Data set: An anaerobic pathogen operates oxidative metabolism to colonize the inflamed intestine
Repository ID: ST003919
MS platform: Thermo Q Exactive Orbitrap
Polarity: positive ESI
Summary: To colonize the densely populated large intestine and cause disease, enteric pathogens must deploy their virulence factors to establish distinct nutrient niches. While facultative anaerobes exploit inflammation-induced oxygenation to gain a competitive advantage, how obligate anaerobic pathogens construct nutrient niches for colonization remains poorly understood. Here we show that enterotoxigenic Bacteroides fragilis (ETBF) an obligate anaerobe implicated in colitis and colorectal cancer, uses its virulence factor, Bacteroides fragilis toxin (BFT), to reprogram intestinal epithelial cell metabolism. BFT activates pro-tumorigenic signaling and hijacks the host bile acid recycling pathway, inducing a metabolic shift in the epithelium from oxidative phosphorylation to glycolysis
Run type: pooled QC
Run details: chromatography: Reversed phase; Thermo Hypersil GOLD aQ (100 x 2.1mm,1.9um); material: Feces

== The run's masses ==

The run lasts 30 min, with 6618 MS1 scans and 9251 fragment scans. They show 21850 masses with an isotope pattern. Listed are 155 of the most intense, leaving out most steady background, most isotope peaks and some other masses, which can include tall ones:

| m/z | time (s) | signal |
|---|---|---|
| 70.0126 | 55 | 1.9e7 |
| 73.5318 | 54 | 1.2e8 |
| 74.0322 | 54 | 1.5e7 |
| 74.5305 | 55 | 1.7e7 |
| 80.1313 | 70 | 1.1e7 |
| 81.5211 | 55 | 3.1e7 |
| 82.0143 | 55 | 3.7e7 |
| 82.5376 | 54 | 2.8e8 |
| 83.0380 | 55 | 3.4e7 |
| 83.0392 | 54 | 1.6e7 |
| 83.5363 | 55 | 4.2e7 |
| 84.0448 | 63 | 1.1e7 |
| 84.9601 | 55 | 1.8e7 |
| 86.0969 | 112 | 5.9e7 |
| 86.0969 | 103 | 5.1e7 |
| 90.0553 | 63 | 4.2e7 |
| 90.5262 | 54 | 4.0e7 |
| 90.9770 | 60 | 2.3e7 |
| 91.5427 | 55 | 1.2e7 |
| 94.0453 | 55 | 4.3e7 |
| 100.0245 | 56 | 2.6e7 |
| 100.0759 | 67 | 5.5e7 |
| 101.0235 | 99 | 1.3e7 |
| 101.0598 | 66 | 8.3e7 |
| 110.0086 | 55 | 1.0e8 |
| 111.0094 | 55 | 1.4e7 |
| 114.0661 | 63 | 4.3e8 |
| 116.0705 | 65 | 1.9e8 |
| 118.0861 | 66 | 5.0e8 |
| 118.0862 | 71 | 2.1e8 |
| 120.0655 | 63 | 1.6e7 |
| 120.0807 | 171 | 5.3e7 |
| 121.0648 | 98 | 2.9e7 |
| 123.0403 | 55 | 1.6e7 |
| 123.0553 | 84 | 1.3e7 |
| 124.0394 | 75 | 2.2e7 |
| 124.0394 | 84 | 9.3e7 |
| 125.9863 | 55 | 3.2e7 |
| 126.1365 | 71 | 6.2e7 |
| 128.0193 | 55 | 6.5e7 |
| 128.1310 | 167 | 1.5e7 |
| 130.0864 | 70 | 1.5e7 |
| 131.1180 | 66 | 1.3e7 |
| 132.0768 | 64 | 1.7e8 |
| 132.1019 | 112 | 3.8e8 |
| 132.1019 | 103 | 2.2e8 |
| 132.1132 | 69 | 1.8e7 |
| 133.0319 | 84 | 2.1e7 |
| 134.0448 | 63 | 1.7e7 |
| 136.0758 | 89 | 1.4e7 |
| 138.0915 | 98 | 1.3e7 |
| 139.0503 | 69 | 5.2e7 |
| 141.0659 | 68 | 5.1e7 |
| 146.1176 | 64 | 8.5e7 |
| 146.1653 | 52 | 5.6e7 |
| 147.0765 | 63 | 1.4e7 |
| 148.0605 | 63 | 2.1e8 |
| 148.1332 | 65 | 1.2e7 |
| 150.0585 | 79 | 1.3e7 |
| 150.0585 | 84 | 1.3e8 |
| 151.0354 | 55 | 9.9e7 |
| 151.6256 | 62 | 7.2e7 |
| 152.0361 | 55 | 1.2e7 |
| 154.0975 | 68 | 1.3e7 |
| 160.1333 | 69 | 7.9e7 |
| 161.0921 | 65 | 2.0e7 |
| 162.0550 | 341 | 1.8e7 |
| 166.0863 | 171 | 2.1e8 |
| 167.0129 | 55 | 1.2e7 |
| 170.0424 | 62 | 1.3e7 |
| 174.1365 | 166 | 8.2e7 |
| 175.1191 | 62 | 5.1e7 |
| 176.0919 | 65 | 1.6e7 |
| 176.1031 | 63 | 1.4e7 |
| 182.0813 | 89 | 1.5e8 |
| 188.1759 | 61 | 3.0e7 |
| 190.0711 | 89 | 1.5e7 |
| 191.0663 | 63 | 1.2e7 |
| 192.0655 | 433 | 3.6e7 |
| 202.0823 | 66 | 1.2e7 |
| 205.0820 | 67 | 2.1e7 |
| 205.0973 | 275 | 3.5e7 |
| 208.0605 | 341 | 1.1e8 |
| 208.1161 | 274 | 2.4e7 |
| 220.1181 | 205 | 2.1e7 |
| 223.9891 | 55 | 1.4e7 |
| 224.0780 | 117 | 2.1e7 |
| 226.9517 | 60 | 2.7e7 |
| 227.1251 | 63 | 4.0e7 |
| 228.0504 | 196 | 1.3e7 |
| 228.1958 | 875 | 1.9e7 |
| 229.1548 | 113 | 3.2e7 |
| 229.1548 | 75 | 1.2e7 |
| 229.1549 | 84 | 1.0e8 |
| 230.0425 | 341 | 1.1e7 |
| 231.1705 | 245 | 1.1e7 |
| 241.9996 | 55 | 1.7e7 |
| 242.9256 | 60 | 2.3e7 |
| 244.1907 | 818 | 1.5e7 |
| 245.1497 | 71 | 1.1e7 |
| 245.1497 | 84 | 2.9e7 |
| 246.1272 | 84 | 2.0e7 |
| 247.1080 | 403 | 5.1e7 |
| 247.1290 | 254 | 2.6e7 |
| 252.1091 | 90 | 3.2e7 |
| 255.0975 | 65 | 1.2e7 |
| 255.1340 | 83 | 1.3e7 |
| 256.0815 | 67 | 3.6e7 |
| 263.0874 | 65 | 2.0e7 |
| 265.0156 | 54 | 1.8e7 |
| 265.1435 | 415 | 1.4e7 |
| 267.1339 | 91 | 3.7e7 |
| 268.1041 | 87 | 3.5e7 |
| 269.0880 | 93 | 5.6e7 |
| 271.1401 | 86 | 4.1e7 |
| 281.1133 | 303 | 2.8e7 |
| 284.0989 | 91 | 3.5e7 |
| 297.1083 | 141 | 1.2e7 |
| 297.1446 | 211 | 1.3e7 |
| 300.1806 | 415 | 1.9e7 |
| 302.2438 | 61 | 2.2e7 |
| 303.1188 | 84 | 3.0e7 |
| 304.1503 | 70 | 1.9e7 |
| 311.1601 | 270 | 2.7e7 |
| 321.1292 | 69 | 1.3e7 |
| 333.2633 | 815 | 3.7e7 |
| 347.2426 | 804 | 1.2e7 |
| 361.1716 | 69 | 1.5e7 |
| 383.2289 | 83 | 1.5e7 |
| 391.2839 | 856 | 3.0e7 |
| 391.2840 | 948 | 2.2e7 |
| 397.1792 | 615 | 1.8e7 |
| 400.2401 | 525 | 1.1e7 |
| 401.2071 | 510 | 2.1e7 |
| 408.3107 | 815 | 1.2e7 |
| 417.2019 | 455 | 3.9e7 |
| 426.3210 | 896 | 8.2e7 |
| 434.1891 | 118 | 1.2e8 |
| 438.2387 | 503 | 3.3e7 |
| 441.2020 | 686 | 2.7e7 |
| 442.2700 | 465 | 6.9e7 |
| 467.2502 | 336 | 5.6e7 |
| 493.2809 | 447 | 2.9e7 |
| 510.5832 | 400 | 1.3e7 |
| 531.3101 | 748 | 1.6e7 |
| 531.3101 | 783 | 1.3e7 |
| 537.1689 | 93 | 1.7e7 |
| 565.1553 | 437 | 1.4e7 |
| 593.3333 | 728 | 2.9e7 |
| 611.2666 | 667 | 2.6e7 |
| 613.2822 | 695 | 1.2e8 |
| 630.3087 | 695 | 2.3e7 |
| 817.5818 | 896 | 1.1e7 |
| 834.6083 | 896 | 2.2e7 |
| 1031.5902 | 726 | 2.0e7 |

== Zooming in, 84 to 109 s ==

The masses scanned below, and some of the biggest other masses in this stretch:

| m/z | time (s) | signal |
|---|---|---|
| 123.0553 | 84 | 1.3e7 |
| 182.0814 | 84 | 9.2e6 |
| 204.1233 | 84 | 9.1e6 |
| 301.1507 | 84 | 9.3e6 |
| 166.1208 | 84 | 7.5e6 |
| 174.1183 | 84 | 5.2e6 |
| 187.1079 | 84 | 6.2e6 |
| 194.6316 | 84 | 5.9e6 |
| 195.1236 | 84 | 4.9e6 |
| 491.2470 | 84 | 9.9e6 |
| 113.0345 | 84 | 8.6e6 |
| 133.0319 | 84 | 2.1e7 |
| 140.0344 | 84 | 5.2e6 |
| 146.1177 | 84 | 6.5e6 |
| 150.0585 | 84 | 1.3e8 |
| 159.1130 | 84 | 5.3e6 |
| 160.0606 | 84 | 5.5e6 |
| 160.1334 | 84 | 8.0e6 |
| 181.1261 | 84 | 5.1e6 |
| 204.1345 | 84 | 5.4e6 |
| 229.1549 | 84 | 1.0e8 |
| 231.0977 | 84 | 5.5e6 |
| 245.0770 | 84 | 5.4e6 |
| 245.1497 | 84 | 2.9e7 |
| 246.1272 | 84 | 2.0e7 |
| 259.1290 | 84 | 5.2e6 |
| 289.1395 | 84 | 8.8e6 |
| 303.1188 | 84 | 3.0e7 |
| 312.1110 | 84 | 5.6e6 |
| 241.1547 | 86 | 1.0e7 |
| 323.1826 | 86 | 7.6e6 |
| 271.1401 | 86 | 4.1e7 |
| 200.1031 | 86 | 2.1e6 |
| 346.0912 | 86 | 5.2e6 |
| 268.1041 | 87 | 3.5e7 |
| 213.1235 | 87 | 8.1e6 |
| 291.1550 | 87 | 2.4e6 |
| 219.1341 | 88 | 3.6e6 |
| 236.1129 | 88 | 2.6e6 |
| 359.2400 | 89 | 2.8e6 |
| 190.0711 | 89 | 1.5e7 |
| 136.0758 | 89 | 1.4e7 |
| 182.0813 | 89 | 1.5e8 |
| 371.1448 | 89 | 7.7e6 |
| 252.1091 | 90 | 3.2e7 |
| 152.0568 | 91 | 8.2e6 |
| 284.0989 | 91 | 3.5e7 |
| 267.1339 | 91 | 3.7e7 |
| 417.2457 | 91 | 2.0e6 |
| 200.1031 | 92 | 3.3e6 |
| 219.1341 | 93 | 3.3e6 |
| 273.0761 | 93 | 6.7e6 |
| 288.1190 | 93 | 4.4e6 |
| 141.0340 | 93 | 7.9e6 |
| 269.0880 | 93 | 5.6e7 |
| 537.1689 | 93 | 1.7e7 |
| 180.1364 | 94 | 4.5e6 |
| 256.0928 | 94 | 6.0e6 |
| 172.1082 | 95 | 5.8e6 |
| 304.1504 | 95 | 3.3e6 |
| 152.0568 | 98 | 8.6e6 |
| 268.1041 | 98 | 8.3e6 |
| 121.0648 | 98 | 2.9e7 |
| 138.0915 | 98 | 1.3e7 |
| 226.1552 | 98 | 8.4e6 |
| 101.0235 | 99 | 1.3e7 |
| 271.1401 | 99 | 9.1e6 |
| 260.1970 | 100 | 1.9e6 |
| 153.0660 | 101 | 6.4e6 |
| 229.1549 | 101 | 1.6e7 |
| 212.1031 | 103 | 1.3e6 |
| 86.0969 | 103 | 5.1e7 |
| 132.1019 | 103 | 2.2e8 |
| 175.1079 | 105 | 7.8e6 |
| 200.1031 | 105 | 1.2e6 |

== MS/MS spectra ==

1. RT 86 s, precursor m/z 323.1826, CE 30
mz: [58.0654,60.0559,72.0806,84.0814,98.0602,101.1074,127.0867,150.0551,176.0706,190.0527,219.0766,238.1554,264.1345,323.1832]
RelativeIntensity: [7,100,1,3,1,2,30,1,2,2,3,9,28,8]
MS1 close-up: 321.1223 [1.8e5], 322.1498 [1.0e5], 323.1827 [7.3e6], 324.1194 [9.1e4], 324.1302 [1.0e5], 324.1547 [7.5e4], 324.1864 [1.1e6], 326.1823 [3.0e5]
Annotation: Ion formula probably C14H23N6O3+. (p = 0.58).
Peak assignments: 323.1832 C14H23N6O3+ precursor; 264.1345 C13H18N3O3+ loss of CH5N3; 238.1554 C12H20N3O2+ loss of C2H3N3O; 127.0867 C6H11N2O+; 58.0654 C3H8N+

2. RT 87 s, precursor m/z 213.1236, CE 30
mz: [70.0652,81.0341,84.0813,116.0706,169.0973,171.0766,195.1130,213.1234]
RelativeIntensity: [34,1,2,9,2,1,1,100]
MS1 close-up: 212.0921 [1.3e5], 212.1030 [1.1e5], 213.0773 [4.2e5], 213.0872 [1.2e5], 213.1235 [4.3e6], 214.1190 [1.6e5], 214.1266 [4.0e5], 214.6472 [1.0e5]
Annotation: Likely Pro-Pro, O=C(O)C1CCCN1C(=O)C1CCCN1 or a close isomer (C10H16N2O3, [M+H]+). (p = 0.73).
Peak assignments: 213.1234 C10H17N2O3+ precursor; 171.0766 C7H11N2O3+ loss of C3H6; 169.0973 C8H13N2O2+ loss of C2H4O; 116.0706 C5H10NO2+ loss of C5H7NO; 84.0813 C5H10N+; 70.0652 C4H8N+

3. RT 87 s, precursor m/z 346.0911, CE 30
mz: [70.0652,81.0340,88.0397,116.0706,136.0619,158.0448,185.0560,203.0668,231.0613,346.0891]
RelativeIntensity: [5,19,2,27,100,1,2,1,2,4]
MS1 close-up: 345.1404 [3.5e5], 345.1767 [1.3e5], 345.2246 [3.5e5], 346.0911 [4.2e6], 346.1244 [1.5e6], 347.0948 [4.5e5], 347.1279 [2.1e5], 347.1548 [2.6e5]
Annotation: [M+H]+ of C11H16N5O6P; a weak lead is COP(=O)(O)OCC1OC(n2cnc3c(N)ncnc32)CC1O or something close to it. (p = 0.51). Class: Purine nucleotides.
Peak assignments: 346.0891 C11H17N5O6P+ precursor; 136.0619 C5H6N5+; 116.0706 C5H10NO2+; 81.0340 C5H5O+; 70.0652 C4H8N+
Structure candidates for C11H16N5O6P [M+H]+, most likely first: 0.13 COP(=O)(O)OCC1OC(n2cnc3c(N)ncnc32)CC1O; 0.13 COC1CC(n2cnc3c(N)ncnc32)OC1COP(=O)(O)O; 0.74 not listed

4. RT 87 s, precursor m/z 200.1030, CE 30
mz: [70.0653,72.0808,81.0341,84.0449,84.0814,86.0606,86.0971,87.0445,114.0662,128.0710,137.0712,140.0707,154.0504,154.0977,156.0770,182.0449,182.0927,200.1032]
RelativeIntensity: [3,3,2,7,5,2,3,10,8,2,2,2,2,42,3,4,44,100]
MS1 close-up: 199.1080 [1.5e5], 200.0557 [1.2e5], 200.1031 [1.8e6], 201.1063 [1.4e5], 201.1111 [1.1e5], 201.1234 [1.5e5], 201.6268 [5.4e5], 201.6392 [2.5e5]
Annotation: Ion C8H14N3O3+, likely [M+H]+ of C8H13N3O3; structure open. (p = 0.75).
Peak assignments: 200.1032 C8H14N3O3+ precursor; 182.0927 C8H12N3O2+ loss of H2O; 156.0770 C6H10N3O2+ loss of C2H4O; 154.0977 C7H12N3O+ loss of CH2O2; 154.0504 C7H8NO3+ loss of CH6N2; 140.0707 C7H10NO2+ loss of CH4N2O; 137.0712 C7H9N2O+ loss of CH5NO2; 128.0710 C6H10NO2+ loss of C2H4N2O; 114.0662 C4H8N3O+ loss of C4H6O2; 87.0445 C4H7O2+; 86.0971 C5H12N+; 86.0606 C4H8NO+; 84.0814 C5H10N+; 84.0449 C4H6NO+; 81.0341 C5H5O+; 72.0808 C4H10N+; 70.0653 C4H8N+

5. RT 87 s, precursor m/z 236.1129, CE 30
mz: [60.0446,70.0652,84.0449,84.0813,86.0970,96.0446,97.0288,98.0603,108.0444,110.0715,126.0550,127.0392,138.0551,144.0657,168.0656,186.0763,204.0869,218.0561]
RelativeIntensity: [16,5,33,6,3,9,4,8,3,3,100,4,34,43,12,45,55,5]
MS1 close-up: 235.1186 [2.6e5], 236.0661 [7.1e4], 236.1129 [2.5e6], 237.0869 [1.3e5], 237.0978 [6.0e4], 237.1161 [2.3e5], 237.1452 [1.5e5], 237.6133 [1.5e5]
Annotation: Likely Methyl 2-acetamido-2-deoxy-glucopyranoside, COC1OC(CO)C(O)C(O)C1NC(C)=O or a close isomer (C9H17NO6, [M+H]+). (p = 0.84). Class: Organooxygen compounds.
Peak assignments: 204.0869 C8H14NO5+ loss of CH4O; 186.0763 C8H12NO4+; 168.0656 C8H10NO3+; 144.0657 C6H10NO3+ loss of C3H8O3; 138.0551 C7H8NO2+; 126.0550 C6H8NO2+; 98.0603 C5H8NO+; 96.0446 C5H6NO+; 84.0813 C5H10N+; 84.0449 C4H6NO+; 70.0652 C4H8N+; 60.0446 C2H6NO+
Structure candidates for C9H17NO6 [M+H]+, most likely first: 0.30 Methyl 2-acetamido-2-deoxy-glucopyranoside, COC1OC(CO)C(O)C(O)C1NC(C)=O; 0.04 COC1OC(CO)C(O)C(NC(C)=O)C1O; 0.03 COC1OC(C(O)CO)C(O)C1NC(C)=O; 0.63 not listed

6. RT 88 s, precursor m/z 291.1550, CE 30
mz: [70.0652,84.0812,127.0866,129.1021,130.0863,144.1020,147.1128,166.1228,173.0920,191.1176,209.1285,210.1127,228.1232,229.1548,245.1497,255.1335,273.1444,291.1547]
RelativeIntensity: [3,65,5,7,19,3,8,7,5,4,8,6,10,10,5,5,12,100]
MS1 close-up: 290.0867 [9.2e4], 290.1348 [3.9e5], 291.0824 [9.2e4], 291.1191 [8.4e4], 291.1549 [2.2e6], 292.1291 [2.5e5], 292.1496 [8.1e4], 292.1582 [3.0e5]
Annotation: Ion C12H23N2O6+, likely [M+H]+ of C12H22N2O6; structure open. (p = 0.98). Class: Carboxylic acids and derivatives.
Peak assignments: 291.1547 C12H23N2O6+ precursor; 273.1444 C12H21N2O5+ loss of H2O; 255.1335 C12H19N2O4+ loss of 2 H2O; 245.1497 C11H21N2O4+ loss of CH2O2; 229.1548 C11H21N2O3+ loss of CH2O3; 228.1232 C11H18NO4+ loss of CH5NO2; 210.1127 C11H16NO3+; 209.1285 C11H17N2O2+; 191.1176 C11H15N2O+; 173.0920 C7H13N2O3+; 166.1228 C10H16NO+; 147.1128 C6H15N2O2+; 144.1020 C7H14NO2+; 130.0863 C6H12NO2+; 129.1021 C6H13N2O+; 127.0866 C6H11N2O+; 84.0812 C5H10N+; 70.0652 C4H8N+
Structure candidates for C12H22N2O6 [M+H]+, most likely first: 0.16 CC(O)(CC(=O)O)CC(=O)NCCCCC(N)C(=O)O (in silico); 0.10 CC(O)(CC(=O)O)CC(=O)NC(CCCCN)C(=O)O; 0.74 not listed

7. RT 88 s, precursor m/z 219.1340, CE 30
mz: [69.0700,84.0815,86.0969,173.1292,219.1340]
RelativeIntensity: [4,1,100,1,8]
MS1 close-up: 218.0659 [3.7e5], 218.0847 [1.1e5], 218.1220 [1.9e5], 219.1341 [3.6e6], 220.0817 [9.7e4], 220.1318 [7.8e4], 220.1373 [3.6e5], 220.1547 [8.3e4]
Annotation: Ion C9H19N2O4+, likely [M+H]+ of C9H18N2O4; structure open. (p = 0.99). Class: Carboxylic acids and derivatives.
Peak assignments: 219.1340 C9H19N2O4+ precursor; 86.0969 C5H12N+
Structure candidates for C9H18N2O4 [M+H]+, most likely first: 0.19 isoleucylserine, CCC(C)C(N)C(=O)NC(CO)C(=O)O; 0.81 not listed

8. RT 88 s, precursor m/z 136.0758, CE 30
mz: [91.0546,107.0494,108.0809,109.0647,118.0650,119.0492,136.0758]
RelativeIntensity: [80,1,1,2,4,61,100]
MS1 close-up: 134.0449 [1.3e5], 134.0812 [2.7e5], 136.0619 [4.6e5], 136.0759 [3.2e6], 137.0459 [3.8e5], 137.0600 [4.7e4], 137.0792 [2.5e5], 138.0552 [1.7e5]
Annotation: Composition C8H10NO+; not identified further. Possibly formed in the source. (p = 1.00).
Peak assignments: 136.0758 C8H10NO+ precursor; 119.0492 C8H7O+ loss of NH3; 118.0650 C8H8N+ loss of H2O; 91.0546 C7H7+ loss of CH3NO

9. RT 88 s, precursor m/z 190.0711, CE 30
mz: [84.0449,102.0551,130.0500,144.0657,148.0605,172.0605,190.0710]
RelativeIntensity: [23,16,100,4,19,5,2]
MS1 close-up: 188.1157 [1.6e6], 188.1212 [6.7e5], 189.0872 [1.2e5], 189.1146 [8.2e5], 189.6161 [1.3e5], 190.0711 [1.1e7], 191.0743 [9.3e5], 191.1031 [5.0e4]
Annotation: N-acetyl-dl-glutamic acid, C7H11NO5, [M+H]+, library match (level 2). SMILES CC(O)=NC(CCC(=O)O)C(=O)O A positional isomer or stereoisomer could give the same spectrum. Compound class: Organic acids and derivatives > Carboxylic acids and derivatives.
Peak assignments: 190.0710 C7H12NO5+ precursor; 172.0605 C7H10NO4+ loss of H2O; 148.0605 C5H10NO4+ loss of C2H2O; 144.0657 C6H10NO3+ loss of CH2O2; 130.0500 C5H8NO3+ (piece *CC(N=C(C)O)C(=O)O); 102.0551 C4H8NO2+ loss of C3H4O3; 84.0449 C4H6NO+

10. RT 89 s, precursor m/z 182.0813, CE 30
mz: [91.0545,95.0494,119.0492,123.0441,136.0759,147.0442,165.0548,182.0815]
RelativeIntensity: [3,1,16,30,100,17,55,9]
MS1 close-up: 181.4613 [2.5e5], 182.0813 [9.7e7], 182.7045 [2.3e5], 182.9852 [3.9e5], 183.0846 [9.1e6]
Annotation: [M+H]+ of Tyrosine (C9H11NO3); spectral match. NC(Cc1ccc(O)cc1)C(=O)O. Belongs to Organic acids and derivatives > Carboxylic acids and derivatives.
Peak assignments: 182.0815 C9H12NO3+ precursor; 165.0548 C9H9O3+ loss of NH3; 147.0442 C9H7O2+ loss of H2O + NH3; 136.0759 C8H10NO+ loss of CH2O2; 123.0441 C7H7O2+ loss of C2H5NO; 119.0492 C8H7O+ loss of CH5NO2; 95.0494 C6H7O+ loss of C3H5NO2; 91.0545 C7H7+ loss of C2H5NO3

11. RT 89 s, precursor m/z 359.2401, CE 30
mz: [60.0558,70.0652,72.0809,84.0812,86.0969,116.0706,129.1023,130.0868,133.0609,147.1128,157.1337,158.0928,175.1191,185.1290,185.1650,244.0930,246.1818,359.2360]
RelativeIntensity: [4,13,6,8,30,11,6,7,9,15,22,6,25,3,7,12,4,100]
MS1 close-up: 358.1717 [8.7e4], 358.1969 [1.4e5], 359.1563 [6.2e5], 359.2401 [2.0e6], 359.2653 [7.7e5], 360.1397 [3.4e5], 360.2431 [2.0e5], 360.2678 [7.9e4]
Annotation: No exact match. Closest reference: leucylisoleucylarginine, CCC(C)C(NC(=O)C(N)CC(C)C)C(=O)NC(CCCN=C(N)N)C(=O)O ([M+H]+ 401.2871), shifted by -42.0470 (-C3H6). 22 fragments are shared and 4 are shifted. Likely C15H30N6O4, observed as [M+H]+. Treat the relationship as a lead only.
Peak assignments: 185.1290 C9H17N2O2+; 175.1191 C6H15N4O2+; 158.0928 C6H12N3O2+; 157.1337 C8H17N2O+; 147.1128 C6H15N2O2+; 130.0868 C6H12NO2+; 129.1023 C6H13N2O+; 116.0706 C5H10NO2+; 86.0969 C5H12N+; 84.0812 C5H10N+; 72.0809 C4H10N+; 70.0652 C4H8N+

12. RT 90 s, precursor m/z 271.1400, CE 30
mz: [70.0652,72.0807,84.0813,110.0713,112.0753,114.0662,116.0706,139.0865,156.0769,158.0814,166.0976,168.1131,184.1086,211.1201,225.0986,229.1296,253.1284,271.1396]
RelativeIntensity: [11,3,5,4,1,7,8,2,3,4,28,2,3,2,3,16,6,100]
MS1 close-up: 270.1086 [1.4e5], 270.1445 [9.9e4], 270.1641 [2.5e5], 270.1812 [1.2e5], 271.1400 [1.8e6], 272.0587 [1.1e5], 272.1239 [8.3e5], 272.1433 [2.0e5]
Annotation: Ion C11H19N4O4+, likely [M+H]+ of C11H18N4O4; structure open. (p = 0.96). Class: Carboxylic acids and derivatives.
Peak assignments: 271.1396 C11H19N4O4+ precursor; 229.1296 C9H17N4O3+ loss of C2H2O; 225.0986 C9H13N4O3+ loss of C2H6O; 184.1086 C8H14N3O2+ loss of C3H5NO2; 168.1131 C8H14N3O+; 166.0976 C8H12N3O+; 158.0814 C7H12NO3+; 156.0769 C6H10N3O2+; 139.0865 C7H11N2O+; 116.0706 C5H10NO2+; 114.0662 C4H8N3O+; 112.0753 C6H10NO+; 110.0713 C5H8N3+; 84.0813 C5H10N+; 72.0807 C4H10N+; 70.0652 C4H8N+
Structure candidates for C11H18N4O4 [M+H]+, most likely first: 0.20 CC(=O)NC(CCCN=C1NC(=O)C(C)N1)C(=O)O (in silico); 0.80 not listed

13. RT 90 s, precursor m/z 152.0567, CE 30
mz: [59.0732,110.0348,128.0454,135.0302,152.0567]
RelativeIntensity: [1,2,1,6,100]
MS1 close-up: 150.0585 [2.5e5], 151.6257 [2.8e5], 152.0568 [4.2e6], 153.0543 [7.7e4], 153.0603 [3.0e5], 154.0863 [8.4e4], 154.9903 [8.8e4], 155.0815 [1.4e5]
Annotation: Composition C5H6N5O+; not identified further. (p = 1.00).
Peak assignments: 152.0567 C5H6N5O+ precursor; 135.0302 C5H3N4O+ loss of NH3; 110.0348 C4H4N3O+ loss of CH2N2

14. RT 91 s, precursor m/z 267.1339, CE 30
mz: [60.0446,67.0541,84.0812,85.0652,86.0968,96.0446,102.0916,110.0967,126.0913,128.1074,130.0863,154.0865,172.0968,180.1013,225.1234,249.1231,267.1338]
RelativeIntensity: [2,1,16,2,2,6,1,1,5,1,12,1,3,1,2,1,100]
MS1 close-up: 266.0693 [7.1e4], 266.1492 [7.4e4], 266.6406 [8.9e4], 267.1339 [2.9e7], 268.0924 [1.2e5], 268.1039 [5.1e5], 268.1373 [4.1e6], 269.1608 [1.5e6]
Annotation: Ion C13H19N2O4+, likely [M+H]+ of C13H18N2O4; structure open. (p = 0.73). Class: Carboxylic acids and derivatives.
Peak assignments: 267.1338 C13H19N2O4+ precursor; 225.1234 C11H17N2O3+ loss of C2H2O; 180.1013 C10H14NO2+ loss of C3H5NO2; 172.0968 C8H14NO3+ loss of C5H5NO; 154.0865 C8H12NO2+; 130.0863 C6H12NO2+; 128.1074 C7H14NO+; 126.0913 C7H12NO+; 110.0967 C7H12N+; 102.0916 C5H12NO+; 96.0446 C5H6NO+; 86.0968 C5H12N+; 85.0652 C5H9O+; 84.0812 C5H10N+; 60.0446 C2H6NO+
Structure candidates for C13H18N2O4 [M+H]+, most likely first: 0.12 CC(=O)NC(CCCCn1ccc(=O)cc1)C(=O)O (in silico); 0.03 CC(=O)NC(CCCC[n+]1cccc(O)c1)C(=O)[O-] (in silico); 0.85 not listed

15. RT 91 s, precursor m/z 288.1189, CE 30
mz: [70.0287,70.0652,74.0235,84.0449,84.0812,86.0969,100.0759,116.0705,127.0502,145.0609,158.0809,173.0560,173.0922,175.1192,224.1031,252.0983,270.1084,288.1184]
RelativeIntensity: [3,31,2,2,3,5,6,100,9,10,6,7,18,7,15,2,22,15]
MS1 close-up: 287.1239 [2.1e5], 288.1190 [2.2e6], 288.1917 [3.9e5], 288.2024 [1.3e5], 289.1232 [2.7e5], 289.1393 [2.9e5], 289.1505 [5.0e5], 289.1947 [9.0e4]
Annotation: Ion C11H18N3O6+, likely [M+H]+ of C11H17N3O6; structure open. (p = 0.99).
Peak assignments: 288.1184 C11H18N3O6+ precursor; 270.1084 C11H16N3O5+ loss of H2O; 224.1031 C10H14N3O3+ loss of CH2O2 + H2O; 173.0922 C7H13N2O3+; 173.0560 C6H9N2O4+; 158.0809 C7H12NO3+; 145.0609 C5H9N2O3+; 127.0502 C5H7N2O2+; 116.0705 C5H10NO2+; 100.0759 C5H10NO+; 86.0969 C5H12N+; 70.0652 C4H8N+
Structure candidates for C11H17N3O6 [M+H]+, most likely first: 0.27 Asp-Gly-Pro, NC(CC(=O)O)C(=O)NCC(=O)N1CCCC1C(=O)O; 0.09 NC(CC(=O)NCC(=O)N1CCCC1C(=O)O)C(=O)O (in silico); 0.64 not listed

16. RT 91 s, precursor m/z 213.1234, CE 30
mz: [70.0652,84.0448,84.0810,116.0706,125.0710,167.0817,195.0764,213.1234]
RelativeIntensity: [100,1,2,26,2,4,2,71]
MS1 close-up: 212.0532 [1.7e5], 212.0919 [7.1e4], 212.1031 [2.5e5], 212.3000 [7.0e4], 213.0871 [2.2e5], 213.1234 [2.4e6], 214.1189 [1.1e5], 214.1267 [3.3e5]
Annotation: Likely Pro-Pro, O=C(O)C1CCCN1C(=O)C1CCCN1 or a close isomer (C10H16N2O3, [M+H]+). (p = 0.74). Class: Carboxylic acids and derivatives.
Peak assignments: 213.1234 C10H17N2O3+ precursor; 167.0817 C8H11N2O2+ loss of C2H6O; 116.0706 C5H10NO2+ loss of C5H7NO; 70.0652 C4H8N+

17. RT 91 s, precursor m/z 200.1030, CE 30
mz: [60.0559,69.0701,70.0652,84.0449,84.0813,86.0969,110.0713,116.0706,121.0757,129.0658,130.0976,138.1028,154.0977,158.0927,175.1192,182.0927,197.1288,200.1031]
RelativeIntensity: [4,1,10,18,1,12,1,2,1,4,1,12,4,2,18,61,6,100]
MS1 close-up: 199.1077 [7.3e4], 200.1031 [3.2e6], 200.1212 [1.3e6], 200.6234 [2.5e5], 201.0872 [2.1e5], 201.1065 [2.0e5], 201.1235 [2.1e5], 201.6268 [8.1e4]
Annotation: Composition C8H14N3O3+; not identified further. (p = 0.99).
Peak assignments: 200.1031 C8H14N3O3+ precursor; 182.0927 C8H12N3O2+ loss of H2O; 154.0977 C7H12N3O+ loss of CH2O2; 138.1028 C7H12N3+ loss of CH2O3; 129.0658 C5H9N2O2+ loss of C3H5NO; 86.0969 C5H12N+; 84.0449 C4H6NO+; 70.0652 C4H8N+
Structure candidates for C8H13N3O3 [M+H]+, most likely first: 0.09 2-(2-hydroxyethylamino)-3-(1H-imidazol-5-yl)propanoic acid, O=C(O)C(Cc1cnc[nH]1)NCCO; 0.06 CC(O)NC(Cc1cnc[nH]1)C(=O)O (in silico); 0.85 not listed

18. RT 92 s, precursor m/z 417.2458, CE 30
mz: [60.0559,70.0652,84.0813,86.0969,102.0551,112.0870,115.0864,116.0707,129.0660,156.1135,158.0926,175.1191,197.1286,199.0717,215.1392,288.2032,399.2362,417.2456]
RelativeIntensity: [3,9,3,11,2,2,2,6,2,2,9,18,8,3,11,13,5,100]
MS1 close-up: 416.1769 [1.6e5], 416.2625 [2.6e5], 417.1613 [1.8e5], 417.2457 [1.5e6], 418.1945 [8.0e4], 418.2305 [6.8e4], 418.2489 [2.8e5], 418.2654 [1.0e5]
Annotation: Composition C17H33N6O6+; not identified further. (p = 1.00).
Peak assignments: 417.2456 C17H33N6O6+ precursor; 399.2362 C17H31N6O5+ loss of H2O; 288.2032 C12H26N5O3+; 215.1392 C10H19N2O3+; 199.0717 C8H11N2O4+; 197.1286 C10H17N2O2+; 175.1191 C6H15N4O2+; 158.0926 C6H12N3O2+; 156.1135 C7H14N3O+; 129.0660 C5H9N2O2+; 116.0707 C5H10NO2+; 115.0864 C5H11N2O+; 112.0870 C5H10N3+; 102.0551 C4H8NO2+; 86.0969 C5H12N+; 84.0813 C5H10N+; 70.0652 C4H8N+

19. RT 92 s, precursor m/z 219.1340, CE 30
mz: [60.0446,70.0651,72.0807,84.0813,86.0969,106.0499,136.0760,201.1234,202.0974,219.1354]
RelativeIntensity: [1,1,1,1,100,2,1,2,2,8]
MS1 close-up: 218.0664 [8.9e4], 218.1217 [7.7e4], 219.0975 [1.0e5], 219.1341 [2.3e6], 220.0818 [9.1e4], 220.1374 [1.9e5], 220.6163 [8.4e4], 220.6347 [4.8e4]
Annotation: Ion C9H19N2O4+, likely [M+H]+ of C9H18N2O4; structure open. (p = 1.00). Class: Carboxylic acids and derivatives.
Peak assignments: 219.1354 C9H19N2O4+ precursor; 86.0969 C5H12N+
Structure candidates for C9H18N2O4 [M+H]+, most likely first: 0.13 Leu-Ser, CC(C)CC(N)C(=O)NC(CO)C(=O)O; 0.87 not listed

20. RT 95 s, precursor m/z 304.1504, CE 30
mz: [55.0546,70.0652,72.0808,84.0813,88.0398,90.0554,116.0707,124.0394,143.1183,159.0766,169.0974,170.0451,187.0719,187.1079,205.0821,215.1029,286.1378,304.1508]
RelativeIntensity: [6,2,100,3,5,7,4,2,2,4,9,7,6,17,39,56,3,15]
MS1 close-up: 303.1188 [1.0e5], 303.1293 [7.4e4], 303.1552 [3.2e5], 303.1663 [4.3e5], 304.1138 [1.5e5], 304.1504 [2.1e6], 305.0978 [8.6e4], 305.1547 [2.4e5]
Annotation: Ion C12H22N3O6+, likely [M+H]+ of C12H21N3O6; structure open. (p = 1.00). Class: Polypeptides.
Peak assignments: 304.1508 C12H22N3O6+ precursor; 215.1029 C9H15N2O4+ loss of C3H7NO2; 205.0821 C7H13N2O5+ loss of C5H9NO; 187.1079 C8H15N2O3+; 187.0719 C7H11N2O4+; 170.0451 C7H8NO4+; 169.0974 C8H13N2O2+; 116.0707 C5H10NO2+; 90.0554 C3H8NO2+; 88.0398 C3H6NO2+; 72.0808 C4H10N+; 55.0546 C4H7+

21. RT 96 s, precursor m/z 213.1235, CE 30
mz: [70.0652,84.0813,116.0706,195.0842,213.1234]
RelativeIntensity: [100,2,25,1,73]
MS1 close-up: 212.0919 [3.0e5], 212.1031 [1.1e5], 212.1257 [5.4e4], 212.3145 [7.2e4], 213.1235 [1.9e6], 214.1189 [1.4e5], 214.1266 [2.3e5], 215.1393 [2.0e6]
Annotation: Likely Pro-Pro, O=C(O)C1CCCN1C(=O)C1CCCN1 or a close isomer (C10H16N2O3, [M+H]+). (p = 0.74). Class: Carboxylic acids and derivatives.
Peak assignments: 213.1234 C10H17N2O3+ precursor; 116.0706 C5H10NO2+ loss of C5H7NO; 70.0652 C4H8N+

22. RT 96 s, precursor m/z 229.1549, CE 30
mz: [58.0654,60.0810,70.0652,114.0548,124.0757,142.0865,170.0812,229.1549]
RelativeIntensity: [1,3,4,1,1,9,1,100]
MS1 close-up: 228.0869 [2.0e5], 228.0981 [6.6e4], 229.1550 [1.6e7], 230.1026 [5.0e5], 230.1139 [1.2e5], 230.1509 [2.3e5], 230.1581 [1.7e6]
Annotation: Likely Tmap, CC(C(=O)N1CCCC1C(=O)[O-])[N+](C)(C)C (C11H21N2O3, [M]+). (p = 0.71). Class: Carboxylic acids and derivatives.
Peak assignments: 229.1549 C11H21N2O3+ precursor; 170.0812 C8H12NO3+ loss of C3H9N; 142.0865 C7H12NO2+ loss of C4H9NO; 124.0757 C7H10NO+; 114.0548 C5H8NO2+; 70.0652 C4H8N+ pyrrolinium (proline/pyrrolidine immonium); 60.0810 C3H10N+ protonated trimethylamine; 58.0654 C3H8N+
Structure candidates for C11H20N2O3 [M]+, most likely first: 0.71 Tmap, CC(C(=O)N1CCCC1C(=O)[O-])[N+](C)(C)C; 0.29 not listed

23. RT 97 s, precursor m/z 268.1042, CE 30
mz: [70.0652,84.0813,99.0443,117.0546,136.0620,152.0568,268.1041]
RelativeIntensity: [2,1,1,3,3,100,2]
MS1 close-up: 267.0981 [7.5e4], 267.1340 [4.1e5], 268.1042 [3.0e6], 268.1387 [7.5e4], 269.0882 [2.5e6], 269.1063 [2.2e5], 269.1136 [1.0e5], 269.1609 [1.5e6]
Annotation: [M+H]+ of C10H13N5O4; best candidate, uncertain: 2'-Deoxyguanosine, N=c1nc(O)c2ncn(C3CC(O)C(CO)O3)c2[nH]1. (p = 0.58).
Peak assignments: 268.1041 C10H14N5O4+ precursor; 152.0568 C5H6N5O+
Structure candidates for C10H13N5O4 [M+H]+, most likely first: 0.58 2'-Deoxyguanosine, N=c1nc(O)c2ncn(C3CC(O)C(CO)O3)c2[nH]1; 0.42 not listed

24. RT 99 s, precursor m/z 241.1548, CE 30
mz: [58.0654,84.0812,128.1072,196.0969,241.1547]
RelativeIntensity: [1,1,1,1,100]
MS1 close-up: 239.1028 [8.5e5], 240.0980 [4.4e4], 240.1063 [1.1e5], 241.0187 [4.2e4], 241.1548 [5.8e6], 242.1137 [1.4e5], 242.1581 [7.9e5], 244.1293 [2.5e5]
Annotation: Composition C12H21N2O3+; not identified further. (p = 1.00).
Peak assignments: 241.1547 C12H21N2O3+ precursor; 196.0969 C10H14NO3+ loss of C2H7N; 128.1072 C7H14NO+; 84.0812 C5H10N+; 58.0654 C3H8N+

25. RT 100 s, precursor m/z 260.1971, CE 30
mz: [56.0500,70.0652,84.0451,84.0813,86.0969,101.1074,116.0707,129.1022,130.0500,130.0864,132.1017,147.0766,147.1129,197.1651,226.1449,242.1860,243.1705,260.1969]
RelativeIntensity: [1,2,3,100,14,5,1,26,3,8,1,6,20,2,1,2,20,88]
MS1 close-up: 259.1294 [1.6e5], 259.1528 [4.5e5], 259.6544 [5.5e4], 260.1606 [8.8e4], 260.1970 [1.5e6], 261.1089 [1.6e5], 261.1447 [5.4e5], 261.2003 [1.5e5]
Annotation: Composition C12H26N3O3+; not identified further. (p = 1.00). Class: Carboxylic acids and derivatives.
Peak assignments: 260.1969 C12H26N3O3+ precursor; 243.1705 C12H23N2O3+ loss of NH3; 147.1129 C6H15N2O2+; 147.0766 C5H11N2O3+; 130.0864 C6H12NO2+; 129.1022 C6H13N2O+; 101.1074 C5H13N2+; 86.0969 C5H12N+; 84.0813 C5H10N+

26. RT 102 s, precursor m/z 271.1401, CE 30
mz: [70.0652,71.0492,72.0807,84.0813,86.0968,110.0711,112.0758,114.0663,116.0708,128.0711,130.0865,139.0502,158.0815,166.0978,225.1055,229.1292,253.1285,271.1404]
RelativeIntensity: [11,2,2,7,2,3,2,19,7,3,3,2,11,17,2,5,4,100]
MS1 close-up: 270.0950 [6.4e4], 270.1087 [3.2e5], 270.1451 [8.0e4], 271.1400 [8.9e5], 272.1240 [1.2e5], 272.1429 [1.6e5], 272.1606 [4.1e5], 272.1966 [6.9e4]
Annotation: Ion C11H19N4O4+, likely [M+H]+ of C11H18N4O4; structure open. (p = 0.92). Class: Carboxylic acids and derivatives.
Peak assignments: 271.1404 C11H19N4O4+ precursor; 229.1292 C9H17N4O3+ loss of C2H2O; 166.0978 C8H12N3O+; 158.0815 C7H12NO3+; 139.0502 C6H7N2O2+; 130.0865 C6H12NO2+; 128.0711 C6H10NO2+; 116.0708 C5H10NO2+; 114.0663 C4H8N3O+; 112.0758 C6H10NO+; 110.0711 C5H8N3+; 86.0968 C5H12N+; 84.0813 C5H10N+; 72.0807 C4H10N+; 71.0492 C4H7O+; 70.0652 C4H8N+
Structure candidates for C11H18N4O4 [M+H]+, most likely first: 0.20 CC(=O)NC(CCCN=C1NC(=O)C(C)N1)C(=O)O (in silico); 0.80 not listed

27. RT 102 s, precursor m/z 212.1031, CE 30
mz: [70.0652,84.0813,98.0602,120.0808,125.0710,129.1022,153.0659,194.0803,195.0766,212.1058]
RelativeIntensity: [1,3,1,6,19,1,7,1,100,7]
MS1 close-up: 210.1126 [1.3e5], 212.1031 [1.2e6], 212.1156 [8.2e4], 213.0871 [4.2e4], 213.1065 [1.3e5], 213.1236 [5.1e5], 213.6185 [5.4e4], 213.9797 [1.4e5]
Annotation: Ion C9H14N3O3+, likely [M+H]+ of C9H13N3O3; structure open. (p = 0.93).
Peak assignments: 195.0766 C9H11N2O3+ loss of NH3; 153.0659 C7H9N2O2+ loss of C2H5NO; 125.0710 C6H9N2O+ loss of C3H5NO2; 120.0808 C8H10N+ loss of CH4N2O3
Structure candidates for C9H13N3O3 [M+H]+, most likely first: 0.21 NC(=O)CC1NC(=O)C2CCCN2C1=O (in silico); 0.79 not listed

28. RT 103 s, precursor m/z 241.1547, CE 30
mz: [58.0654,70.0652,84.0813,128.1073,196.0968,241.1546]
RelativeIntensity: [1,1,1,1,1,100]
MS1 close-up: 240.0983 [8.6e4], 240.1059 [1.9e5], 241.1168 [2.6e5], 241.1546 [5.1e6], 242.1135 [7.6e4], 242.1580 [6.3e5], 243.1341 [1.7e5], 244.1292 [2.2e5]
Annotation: Composition C12H21N2O3+; not identified further. (p = 1.00).
Peak assignments: 241.1546 C12H21N2O3+ precursor; 196.0968 C10H14NO3+ loss of C2H7N; 128.1073 C7H14NO+; 84.0813 C5H10N+; 70.0652 C4H8N+; 58.0654 C3H8N+

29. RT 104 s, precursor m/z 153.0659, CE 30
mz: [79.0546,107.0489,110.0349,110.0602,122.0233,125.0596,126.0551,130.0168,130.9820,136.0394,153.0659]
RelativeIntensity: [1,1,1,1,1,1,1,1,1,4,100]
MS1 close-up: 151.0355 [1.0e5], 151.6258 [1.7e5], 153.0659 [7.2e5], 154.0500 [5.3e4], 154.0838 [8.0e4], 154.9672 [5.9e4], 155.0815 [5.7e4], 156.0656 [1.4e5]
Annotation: C7H8N2O2, seen as [M+H]+; assigned to N1-Methyl-2-pyridone-5-carboxamide, Cn1cc(C(N)=O)ccc1=O. (p = 0.97). Class: Pyridines and derivatives.
Peak assignments: 153.0659 C7H9N2O2+ precursor; 136.0394 C7H6NO2+ loss of NH3; 126.0551 C6H8NO2+ loss of HCN; 122.0233 C6H4NO2+ loss of CH5N; 110.0602 C6H8NO+ loss of HNCO; 79.0546 C6H7+ loss of CH2N2O2
Structure candidates for C7H8N2O2 [M+H]+, most likely first: 0.97 N1-Methyl-2-pyridone-5-carboxamide, Cn1cc(C(N)=O)ccc1=O; 0.03 not listed

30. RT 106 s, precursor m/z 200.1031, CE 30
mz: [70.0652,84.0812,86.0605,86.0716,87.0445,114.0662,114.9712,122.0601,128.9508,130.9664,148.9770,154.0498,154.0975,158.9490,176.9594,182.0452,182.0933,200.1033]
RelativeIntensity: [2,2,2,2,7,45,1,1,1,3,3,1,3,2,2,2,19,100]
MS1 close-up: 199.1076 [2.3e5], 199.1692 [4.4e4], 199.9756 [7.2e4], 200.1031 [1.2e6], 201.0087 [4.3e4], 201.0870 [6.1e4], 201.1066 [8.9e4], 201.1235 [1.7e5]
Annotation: Ion C8H14N3O3+, likely [M+H]+ of C8H13N3O3; structure open. (p = 0.89).
Peak assignments: 200.1033 C8H14N3O3+ precursor; 182.0933 C8H12N3O2+ loss of H2O; 154.0975 C7H12N3O+ loss of CH2O2; 114.0662 C4H8N3O+ loss of C4H6O2; 87.0445 C4H7O2+; 86.0716 C3H8N3+; 84.0812 C5H10N+; 70.0652 C4H8N+
Structure candidates for C8H13N3O3 [M+H]+, most likely first: 0.41 4-(2-imino-3-methyl-5-oxoimidazolidin-1-yl)butanoic acid, CN1CC(=O)N(CCCC(=O)O)C1=N; 0.05 CN1CC(=O)NC1=NCCCC(=O)O (in silico); 0.54 not listed

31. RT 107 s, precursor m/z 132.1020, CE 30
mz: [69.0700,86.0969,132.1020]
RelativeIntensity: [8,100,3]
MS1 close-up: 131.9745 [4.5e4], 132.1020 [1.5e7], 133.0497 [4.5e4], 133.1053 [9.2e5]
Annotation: Composition C6H14NO2+; not identified further. (p = 1.00). Class: Carboxylic acids and derivatives. Possibly formed in the source.
Peak assignments: 132.1020 C6H14NO2+ precursor; 86.0969 C5H12N+ loss of CH2O2; 69.0700 C5H9+ loss of CH5NO2

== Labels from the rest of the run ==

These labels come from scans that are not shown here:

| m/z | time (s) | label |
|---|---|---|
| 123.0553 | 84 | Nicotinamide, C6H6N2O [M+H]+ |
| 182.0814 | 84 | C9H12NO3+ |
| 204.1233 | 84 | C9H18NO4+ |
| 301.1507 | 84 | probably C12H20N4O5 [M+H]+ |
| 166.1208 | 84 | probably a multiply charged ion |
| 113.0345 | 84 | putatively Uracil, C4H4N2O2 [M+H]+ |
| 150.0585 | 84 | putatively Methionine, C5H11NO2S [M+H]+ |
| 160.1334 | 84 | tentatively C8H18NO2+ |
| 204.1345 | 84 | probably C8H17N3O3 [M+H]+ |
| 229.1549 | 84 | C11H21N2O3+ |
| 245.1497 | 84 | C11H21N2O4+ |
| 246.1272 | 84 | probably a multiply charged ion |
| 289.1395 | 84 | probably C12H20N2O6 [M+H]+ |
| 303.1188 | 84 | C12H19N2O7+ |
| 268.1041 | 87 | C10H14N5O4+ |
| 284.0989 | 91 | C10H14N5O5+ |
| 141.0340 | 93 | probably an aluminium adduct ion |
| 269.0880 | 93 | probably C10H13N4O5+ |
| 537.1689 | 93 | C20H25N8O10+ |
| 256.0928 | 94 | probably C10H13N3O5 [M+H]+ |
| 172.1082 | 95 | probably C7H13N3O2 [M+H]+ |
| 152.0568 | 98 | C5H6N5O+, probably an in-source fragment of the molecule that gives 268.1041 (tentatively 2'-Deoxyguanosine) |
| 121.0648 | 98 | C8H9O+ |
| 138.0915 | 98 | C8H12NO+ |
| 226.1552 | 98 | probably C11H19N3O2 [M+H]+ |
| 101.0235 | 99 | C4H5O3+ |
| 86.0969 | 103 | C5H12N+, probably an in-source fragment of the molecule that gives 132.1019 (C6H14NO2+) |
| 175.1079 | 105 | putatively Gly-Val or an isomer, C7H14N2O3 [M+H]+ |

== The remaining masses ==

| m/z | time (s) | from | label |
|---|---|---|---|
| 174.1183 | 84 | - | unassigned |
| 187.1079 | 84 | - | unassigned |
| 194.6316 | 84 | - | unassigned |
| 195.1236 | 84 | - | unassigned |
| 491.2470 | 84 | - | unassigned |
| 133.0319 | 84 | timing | probably [M+H-NH3]+ of the molecule that gives 150.0585 (putatively Methionine) |
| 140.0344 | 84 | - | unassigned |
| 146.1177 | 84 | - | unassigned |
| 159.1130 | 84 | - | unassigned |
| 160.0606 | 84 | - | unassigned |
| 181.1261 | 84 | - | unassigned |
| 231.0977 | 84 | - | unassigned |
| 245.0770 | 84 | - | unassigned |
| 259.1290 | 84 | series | likely an ethoxylated polymer, one of a series with steps of C2H4O |
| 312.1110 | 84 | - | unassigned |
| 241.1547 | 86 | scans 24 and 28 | C12H21N2O3+ |
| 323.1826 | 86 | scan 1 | tentatively C14H23N6O3+ |
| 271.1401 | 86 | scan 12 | probably C11H18N4O4 [M+H]+ |
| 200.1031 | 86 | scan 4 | probably C8H13N3O3 [M+H]+ |
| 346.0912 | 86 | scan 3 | tentatively COP(=O)(O)OCC1OC(n2cnc3c(N)ncnc32)CC1O or an isomer, C11H16N5O6P [M+H]+ |
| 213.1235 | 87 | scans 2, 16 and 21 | likely Pro-Pro or an isomer, C10H16N2O3 [M+H]+ |
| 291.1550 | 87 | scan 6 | probably C12H22N2O6 [M+H]+ |
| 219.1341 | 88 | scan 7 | probably C9H18N2O4 [M+H]+ |
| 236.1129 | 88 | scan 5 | likely Methyl 2-acetamido-2-deoxy-glucopyranoside or an isomer, C9H17NO6 [M+H]+ |
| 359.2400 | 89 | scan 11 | probably C15H30N6O4 [M+H]+ |
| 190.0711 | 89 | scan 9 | putatively N-acetyl-dl-glutamic acid, C7H11NO5 [M+H]+ |
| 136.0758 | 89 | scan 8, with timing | C8H10NO+, probably an in-source fragment of the molecule that gives 182.0813 (putatively Tyrosine) |
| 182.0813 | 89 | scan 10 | putatively Tyrosine, C9H11NO3 [M+H]+ |
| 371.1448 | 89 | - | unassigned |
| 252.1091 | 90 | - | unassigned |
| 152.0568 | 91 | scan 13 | C5H6N5O+ |
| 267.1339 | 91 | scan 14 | probably C13H18N2O4 [M+H]+ |
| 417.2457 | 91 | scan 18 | C17H33N6O6+ |
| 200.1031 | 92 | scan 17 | C8H14N3O3+ |
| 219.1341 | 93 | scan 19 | probably C9H18N2O4 [M+H]+ |
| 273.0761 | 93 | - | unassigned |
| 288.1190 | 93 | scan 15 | probably C11H17N3O6 [M+H]+ |
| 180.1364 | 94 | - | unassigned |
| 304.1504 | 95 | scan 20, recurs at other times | probably C12H21N3O6 [M+H]+ (perhaps background, or a peak's tail) |
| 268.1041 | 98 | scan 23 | tentatively 2'-Deoxyguanosine, C10H13N5O4 [M+H]+ |
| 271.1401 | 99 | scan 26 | probably C11H18N4O4 [M+H]+ |
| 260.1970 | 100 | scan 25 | C12H26N3O3+ |
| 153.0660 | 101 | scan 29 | N1-Methyl-2-pyridone-5-carboxamide, C7H8N2O2 [M+H]+ |
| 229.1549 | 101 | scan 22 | likely Tmap, C11H21N2O3 [M]+ |
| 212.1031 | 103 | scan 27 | probably C9H13N3O3 [M+H]+ |
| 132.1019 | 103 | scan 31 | C6H14NO2+ |
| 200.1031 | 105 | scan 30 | probably C8H13N3O3 [M+H]+ |

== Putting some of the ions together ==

- At 84 s, 2 masses probably come from one molecule, putatively Methionine (C5H11NO2S): 150.0585 [M+H]+ and 133.0319 [M+H-NH3]+.
- At 89 s, 2 masses probably come from one molecule, putatively Tyrosine (C9H11NO3): 182.0813 [M+H]+ and 136.0758 fragment.
- At 98 s, 2 masses probably come from one molecule, tentatively 2'-Deoxyguanosine (C10H13N5O4): 268.1041 [M+H]+ and 152.0568 fragment.